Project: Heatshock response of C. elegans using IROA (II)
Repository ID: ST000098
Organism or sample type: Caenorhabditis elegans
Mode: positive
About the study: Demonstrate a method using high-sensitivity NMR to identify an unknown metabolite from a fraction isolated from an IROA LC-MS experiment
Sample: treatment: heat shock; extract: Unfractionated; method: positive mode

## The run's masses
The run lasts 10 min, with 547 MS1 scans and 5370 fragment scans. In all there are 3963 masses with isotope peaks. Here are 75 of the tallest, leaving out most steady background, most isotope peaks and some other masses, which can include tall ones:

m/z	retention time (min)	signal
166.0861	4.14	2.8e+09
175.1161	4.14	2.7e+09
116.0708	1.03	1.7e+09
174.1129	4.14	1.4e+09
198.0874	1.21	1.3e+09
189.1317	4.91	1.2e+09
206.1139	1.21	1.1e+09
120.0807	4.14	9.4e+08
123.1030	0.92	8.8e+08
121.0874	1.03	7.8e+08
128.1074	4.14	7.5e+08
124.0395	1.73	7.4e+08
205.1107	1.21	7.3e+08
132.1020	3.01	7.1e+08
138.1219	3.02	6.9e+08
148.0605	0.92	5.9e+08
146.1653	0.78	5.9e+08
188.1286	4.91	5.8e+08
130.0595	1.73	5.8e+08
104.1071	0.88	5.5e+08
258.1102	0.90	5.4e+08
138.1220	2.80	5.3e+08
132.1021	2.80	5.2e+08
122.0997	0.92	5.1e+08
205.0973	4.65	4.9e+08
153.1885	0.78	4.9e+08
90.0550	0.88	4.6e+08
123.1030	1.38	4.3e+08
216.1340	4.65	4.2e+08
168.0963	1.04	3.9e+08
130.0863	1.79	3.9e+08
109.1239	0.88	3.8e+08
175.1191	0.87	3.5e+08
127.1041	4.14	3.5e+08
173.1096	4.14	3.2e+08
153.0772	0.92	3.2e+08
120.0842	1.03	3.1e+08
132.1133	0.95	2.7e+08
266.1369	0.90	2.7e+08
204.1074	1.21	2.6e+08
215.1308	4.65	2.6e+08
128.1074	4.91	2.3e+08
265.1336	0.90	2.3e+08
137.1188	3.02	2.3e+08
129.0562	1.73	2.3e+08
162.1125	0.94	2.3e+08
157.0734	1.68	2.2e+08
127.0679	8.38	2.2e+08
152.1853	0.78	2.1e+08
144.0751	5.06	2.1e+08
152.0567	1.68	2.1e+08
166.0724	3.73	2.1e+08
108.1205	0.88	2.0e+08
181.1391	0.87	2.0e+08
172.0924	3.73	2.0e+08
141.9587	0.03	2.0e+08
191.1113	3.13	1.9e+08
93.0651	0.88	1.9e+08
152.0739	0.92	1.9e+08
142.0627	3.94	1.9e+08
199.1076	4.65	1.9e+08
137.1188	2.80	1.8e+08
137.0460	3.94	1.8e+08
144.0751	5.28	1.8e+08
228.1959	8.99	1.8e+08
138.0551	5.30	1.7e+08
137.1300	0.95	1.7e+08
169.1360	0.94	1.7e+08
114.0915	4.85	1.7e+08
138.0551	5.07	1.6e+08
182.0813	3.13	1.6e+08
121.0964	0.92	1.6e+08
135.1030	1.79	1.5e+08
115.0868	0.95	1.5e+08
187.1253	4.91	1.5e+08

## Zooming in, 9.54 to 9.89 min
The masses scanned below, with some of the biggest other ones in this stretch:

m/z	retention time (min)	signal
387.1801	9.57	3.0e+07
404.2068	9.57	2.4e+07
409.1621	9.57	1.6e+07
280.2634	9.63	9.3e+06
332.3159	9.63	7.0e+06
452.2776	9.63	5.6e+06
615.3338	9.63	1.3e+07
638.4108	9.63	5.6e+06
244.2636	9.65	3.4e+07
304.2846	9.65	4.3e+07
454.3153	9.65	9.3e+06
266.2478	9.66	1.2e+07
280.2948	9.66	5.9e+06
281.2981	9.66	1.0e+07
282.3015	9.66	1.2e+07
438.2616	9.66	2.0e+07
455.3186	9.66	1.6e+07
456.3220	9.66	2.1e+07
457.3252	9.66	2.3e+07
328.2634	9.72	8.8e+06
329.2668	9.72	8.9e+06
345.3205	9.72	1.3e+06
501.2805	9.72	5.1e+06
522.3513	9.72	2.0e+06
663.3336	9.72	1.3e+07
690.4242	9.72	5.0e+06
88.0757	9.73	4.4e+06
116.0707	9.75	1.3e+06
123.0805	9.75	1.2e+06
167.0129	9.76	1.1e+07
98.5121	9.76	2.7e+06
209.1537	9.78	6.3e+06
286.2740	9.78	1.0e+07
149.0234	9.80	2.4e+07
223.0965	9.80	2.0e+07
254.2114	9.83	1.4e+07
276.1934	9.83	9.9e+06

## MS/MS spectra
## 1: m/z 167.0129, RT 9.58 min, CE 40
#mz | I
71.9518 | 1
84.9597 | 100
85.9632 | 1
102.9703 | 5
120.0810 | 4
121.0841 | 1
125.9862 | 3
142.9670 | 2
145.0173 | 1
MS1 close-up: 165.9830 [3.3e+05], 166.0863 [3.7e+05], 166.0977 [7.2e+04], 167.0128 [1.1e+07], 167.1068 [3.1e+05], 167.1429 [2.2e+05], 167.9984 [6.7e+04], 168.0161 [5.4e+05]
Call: Probably not a sample metabolite as such: calcium adduct ion, CaC5H7N2O2+.

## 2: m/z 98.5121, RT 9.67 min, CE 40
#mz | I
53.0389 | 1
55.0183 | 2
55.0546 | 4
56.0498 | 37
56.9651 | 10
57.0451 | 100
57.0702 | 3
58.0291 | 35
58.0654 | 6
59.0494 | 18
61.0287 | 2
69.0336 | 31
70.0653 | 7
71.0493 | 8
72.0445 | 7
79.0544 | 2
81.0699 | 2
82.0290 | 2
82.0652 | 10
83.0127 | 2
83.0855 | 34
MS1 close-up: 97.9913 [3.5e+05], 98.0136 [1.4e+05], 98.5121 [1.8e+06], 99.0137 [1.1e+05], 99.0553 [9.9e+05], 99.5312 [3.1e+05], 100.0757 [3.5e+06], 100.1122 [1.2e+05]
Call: Not annotated.

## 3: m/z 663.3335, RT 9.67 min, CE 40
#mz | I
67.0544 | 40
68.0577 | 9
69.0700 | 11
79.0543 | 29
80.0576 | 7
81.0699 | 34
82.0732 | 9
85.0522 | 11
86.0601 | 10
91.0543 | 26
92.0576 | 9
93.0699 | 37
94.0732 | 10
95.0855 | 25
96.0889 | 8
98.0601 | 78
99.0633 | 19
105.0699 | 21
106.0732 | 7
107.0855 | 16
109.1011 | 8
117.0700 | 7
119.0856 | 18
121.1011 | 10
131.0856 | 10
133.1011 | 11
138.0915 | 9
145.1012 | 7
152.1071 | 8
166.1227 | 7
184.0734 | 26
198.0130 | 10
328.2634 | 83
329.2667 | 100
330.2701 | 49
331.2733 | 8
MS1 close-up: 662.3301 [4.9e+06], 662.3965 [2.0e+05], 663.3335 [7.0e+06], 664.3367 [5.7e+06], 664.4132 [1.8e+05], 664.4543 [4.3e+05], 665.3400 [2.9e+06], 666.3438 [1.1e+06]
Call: Low-mass fragments fit 166.1227 C10H16NO+, 152.1071 C9H14NO+, 145.1012 C11H13+, 138.0915 C8H12NO+, 133.1011 C10H13+, 131.0856 C10H11+, 121.1011 C9H13+, 119.0856 C9H11+, 117.0700 C9H9+, 109.1011 C8H13+, 107.0855 C8H11+, 105.0699 C8H9+, 98.0601 C5H8NO+, 95.0855 C7H11+, 93.0699 C7H9+, 91.0543 C7H7+, 86.0601 C4H8NO+, 81.0699 C6H9+, 79.0543 C6H7+, 69.0700 C5H9+, 67.0544 C5H7+. Often a marker: 91.0543 (benzyl or tropylium); isomers are possible.

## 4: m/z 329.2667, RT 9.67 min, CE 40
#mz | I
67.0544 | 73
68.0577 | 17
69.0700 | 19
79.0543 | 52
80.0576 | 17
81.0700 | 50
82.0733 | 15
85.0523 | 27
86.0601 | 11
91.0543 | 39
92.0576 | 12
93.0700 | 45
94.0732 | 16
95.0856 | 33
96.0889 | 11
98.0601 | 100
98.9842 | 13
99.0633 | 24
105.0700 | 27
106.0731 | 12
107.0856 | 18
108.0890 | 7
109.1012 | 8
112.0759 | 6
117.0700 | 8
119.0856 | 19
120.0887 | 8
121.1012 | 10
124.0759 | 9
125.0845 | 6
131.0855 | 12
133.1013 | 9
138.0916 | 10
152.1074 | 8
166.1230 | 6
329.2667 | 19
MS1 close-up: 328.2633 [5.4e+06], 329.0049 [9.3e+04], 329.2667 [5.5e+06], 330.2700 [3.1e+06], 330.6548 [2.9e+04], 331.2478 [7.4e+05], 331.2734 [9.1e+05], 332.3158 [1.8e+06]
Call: Likely formula C22H33NO ([M+H]+, ion C22H34NO+). The selected precursor is its M+1 isotope peak.

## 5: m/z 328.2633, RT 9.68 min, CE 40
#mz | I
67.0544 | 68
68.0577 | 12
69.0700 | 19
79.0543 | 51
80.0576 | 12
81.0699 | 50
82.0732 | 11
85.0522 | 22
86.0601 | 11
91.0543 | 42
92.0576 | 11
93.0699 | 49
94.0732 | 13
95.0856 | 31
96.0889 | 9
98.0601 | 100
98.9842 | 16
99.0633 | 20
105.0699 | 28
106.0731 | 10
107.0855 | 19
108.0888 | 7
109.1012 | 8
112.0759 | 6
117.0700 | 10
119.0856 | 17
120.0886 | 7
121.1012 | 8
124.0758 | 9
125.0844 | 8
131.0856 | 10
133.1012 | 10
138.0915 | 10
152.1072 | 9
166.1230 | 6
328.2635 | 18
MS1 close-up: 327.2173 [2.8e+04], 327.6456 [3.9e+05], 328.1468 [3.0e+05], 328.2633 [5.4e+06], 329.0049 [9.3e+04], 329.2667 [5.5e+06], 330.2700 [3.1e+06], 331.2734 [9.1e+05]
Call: Low-mass fragments fit 166.1230 C10H16NO+, 152.1072 C9H14NO+, 138.0915 C8H12NO+, 133.1012 C10H13+, 131.0856 C10H11+, 124.0758 C7H10NO+, 121.1012 C9H13+, 119.0856 C9H11+, 117.0700 C9H9+, 112.0759 C6H10NO+, 109.1012 C8H13+, 107.0855 C8H11+, 105.0699 C8H9+, 98.0601 C5H8NO+, 95.0856 C7H11+, 93.0699 C7H9+, 91.0543 C7H7+, 86.0601 C4H8NO+, 81.0699 C6H9+, 79.0543 C6H7+, 69.0700 C5H9+, 67.0544 C5H7+. Often a marker: 91.0543 (benzyl or tropylium); isomers are possible.

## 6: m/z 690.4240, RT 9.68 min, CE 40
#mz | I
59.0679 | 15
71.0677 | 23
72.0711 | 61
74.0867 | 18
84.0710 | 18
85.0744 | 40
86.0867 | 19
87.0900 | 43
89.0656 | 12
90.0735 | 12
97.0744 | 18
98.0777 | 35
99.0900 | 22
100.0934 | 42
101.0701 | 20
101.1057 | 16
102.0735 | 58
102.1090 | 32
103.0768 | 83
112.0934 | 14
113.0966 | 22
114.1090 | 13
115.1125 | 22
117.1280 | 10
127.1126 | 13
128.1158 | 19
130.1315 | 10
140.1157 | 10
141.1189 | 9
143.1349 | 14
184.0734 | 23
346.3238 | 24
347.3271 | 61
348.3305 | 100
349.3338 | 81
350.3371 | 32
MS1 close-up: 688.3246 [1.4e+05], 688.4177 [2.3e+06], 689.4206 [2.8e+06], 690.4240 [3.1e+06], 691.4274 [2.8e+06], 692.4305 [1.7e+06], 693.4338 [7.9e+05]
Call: Low-mass fragments fit 113.0966 C7H13O+.

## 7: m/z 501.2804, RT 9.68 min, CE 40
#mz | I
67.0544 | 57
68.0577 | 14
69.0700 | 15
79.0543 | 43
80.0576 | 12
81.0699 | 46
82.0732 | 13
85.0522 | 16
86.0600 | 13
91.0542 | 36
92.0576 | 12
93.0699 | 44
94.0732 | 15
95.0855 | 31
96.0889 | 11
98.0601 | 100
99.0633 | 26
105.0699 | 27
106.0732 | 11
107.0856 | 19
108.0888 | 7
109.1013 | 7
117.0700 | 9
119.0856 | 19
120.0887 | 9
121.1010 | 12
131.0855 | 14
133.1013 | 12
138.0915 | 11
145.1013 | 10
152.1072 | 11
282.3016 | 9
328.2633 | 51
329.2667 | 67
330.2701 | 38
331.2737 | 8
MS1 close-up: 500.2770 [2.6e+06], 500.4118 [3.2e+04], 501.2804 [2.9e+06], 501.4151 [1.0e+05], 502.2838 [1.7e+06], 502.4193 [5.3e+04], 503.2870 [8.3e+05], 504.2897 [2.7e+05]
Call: Low-mass fragments fit 152.1072 C9H14NO+, 145.1013 C11H13+, 138.0915 C8H12NO+, 133.1013 C10H13+, 131.0855 C10H11+, 121.1010 C9H13+, 119.0856 C9H11+, 117.0700 C9H9+, 109.1013 C8H13+, 107.0856 C8H11+, 105.0699 C8H9+, 98.0601 C5H8NO+, 95.0855 C7H11+, 93.0699 C7H9+, 91.0542 C7H7+, 86.0600 C4H8NO+, 81.0699 C6H9+, 79.0543 C6H7+, 69.0700 C5H9+, 67.0544 C5H7+. Often a marker: 91.0542 (benzyl or tropylium); isomers are possible.

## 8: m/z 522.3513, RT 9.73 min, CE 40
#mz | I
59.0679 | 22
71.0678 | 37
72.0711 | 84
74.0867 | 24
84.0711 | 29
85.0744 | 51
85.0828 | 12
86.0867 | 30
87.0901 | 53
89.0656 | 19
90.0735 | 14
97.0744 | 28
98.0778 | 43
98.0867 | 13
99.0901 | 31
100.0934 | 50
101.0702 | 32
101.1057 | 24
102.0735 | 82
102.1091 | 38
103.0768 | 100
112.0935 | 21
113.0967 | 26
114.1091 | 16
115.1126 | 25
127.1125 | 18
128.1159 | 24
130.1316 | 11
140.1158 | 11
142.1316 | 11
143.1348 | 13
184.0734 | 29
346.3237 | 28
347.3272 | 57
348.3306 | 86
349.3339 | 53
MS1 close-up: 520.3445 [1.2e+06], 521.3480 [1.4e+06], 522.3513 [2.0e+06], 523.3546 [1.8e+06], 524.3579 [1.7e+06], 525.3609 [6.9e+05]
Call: Unassigned.

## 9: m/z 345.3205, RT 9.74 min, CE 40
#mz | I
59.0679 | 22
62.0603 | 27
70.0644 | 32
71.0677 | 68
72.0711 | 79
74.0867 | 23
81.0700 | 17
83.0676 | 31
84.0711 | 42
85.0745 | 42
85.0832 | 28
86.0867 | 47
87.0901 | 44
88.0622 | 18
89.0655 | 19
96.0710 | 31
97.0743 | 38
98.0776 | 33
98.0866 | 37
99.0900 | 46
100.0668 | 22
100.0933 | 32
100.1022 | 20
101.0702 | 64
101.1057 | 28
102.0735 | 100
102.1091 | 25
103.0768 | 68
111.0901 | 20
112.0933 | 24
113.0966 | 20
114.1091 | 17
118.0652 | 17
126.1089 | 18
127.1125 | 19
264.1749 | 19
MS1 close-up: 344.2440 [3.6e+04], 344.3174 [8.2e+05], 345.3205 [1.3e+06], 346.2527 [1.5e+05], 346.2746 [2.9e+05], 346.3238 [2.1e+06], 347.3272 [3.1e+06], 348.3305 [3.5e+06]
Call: Low-mass fragments fit 118.0652 C8H8N+, 113.0966 C7H13O+, 81.0700 C6H9+, 62.0603 C2H8NO+.

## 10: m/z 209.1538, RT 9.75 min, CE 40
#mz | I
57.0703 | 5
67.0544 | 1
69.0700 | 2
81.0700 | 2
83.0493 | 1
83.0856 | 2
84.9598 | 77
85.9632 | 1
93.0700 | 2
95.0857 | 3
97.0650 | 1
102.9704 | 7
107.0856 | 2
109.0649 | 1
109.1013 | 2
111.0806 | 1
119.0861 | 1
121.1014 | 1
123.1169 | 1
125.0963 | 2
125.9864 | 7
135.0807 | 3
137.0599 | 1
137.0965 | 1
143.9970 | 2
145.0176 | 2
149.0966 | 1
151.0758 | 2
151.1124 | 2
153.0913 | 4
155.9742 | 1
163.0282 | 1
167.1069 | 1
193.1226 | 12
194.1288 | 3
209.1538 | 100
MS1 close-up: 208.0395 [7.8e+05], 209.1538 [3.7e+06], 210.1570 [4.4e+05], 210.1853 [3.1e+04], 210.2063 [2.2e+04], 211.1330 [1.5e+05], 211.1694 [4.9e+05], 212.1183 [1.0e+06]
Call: Likely formula C13H20O2 ([M+H]+, ion C13H21O2+).

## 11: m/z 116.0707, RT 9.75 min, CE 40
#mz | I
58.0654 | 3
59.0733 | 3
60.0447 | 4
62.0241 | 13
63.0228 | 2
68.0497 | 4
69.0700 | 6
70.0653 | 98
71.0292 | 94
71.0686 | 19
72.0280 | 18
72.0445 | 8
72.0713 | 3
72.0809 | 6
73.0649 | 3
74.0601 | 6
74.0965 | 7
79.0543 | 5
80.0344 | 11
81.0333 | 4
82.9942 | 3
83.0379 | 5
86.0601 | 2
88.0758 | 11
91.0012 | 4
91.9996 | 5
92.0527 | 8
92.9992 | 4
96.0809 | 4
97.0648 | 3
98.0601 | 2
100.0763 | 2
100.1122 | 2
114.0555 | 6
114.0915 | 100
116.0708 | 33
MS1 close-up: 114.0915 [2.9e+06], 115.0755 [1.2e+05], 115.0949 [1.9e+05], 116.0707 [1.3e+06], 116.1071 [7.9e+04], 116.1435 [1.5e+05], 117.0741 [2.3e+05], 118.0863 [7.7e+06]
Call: Losses from the precursor: CO to 88.0758, CH2O2 to 70.0653. Low-mass fragments fit 114.0555 C5H8NO2+, 88.0758 C4H10NO+, 74.0601 C3H8NO+, 72.0809 C4H10N+, 72.0445 C3H6NO+, 70.0653 C4H8N+, 69.0700 C5H9+. Often a marker: 70.0653 (proline immonium); isomers are possible.

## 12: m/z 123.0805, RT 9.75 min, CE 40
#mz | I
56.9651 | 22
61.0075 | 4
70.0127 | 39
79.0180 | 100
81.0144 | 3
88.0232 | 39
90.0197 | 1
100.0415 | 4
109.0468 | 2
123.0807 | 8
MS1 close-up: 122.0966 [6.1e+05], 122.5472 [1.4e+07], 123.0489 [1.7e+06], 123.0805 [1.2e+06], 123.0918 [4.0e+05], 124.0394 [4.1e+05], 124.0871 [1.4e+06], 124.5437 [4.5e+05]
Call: Likely formula C8H10O ([M+H]+, ion C8H11O+).
Assigned peaks: 123.0807 precursor; 79.0180 C5H3O+ (C3H8 lost)

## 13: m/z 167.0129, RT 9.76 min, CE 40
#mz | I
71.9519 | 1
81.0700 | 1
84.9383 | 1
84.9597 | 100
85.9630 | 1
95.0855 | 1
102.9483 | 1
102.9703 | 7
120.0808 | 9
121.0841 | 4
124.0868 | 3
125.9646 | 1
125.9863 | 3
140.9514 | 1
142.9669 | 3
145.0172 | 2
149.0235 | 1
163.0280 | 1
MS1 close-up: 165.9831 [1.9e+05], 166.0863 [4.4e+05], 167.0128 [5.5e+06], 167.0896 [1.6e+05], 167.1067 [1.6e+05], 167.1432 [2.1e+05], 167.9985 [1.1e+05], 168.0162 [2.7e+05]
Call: Probably not a sample metabolite as such: calcium adduct ion, CaC5H7N2O2+.

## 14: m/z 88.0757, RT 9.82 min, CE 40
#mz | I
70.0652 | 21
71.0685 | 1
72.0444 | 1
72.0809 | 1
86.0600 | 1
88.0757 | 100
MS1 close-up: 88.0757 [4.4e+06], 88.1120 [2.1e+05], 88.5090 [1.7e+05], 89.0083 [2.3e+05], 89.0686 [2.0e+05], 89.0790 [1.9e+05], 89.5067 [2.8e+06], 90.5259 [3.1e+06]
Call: The ion is C4H10NO+.
Assigned peaks: 88.0757 precursor; 70.0652 C4H8N+ (H2O lost)

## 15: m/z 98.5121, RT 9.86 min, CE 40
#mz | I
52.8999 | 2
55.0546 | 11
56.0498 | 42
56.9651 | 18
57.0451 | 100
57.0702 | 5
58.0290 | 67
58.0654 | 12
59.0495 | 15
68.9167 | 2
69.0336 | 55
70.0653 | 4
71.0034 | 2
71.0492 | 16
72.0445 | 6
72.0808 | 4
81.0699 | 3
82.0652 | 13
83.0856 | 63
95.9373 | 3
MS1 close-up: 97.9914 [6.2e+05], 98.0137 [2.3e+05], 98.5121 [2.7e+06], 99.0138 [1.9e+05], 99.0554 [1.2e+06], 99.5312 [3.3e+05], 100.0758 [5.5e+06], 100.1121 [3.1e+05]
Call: No confident match or formula. The spectrum may be mixed.

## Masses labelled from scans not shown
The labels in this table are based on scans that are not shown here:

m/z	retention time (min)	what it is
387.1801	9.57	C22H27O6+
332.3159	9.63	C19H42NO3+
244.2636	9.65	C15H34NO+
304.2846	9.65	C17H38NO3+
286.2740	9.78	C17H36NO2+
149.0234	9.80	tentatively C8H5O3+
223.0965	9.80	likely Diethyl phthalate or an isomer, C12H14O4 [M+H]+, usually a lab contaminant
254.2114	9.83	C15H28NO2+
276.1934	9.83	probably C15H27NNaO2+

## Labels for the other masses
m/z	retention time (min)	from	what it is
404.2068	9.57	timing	probably [M+NH4]+ of the molecule that gives 387.1801 (C22H26O6)
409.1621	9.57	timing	probably [M+Na]+ of the molecule that gives 387.1801 (C22H26O6)
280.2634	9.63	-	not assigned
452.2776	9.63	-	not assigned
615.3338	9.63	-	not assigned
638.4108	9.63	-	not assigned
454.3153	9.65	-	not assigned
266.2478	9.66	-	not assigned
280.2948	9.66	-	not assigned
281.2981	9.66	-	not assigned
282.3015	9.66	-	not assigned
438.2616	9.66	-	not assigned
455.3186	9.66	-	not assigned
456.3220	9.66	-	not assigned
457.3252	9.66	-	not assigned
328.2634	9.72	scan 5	not assigned
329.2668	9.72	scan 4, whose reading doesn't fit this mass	not assigned
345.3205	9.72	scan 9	not assigned
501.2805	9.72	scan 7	not assigned
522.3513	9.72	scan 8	not assigned
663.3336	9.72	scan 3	not assigned
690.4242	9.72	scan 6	not assigned
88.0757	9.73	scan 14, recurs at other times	C4H10NO+ (perhaps background, or a peak's tail)
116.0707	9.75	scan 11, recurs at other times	not assigned (perhaps background, or a peak's tail)
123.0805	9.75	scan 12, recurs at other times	probably C8H10O [M+H]+ (perhaps background, or a peak's tail)
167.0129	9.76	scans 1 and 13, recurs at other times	probably a calcium adduct ion (perhaps background, or a peak's tail)
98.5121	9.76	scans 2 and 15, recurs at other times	not assigned (perhaps background, or a peak's tail)
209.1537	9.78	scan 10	probably C13H20O2 [M+H]+

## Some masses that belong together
- At 9.57 min, 3 masses probably come from one molecule, C22H26O6: 387.1801 [M+H]+, 409.1621 [M+Na]+ and 404.2068 [M+NH4]+.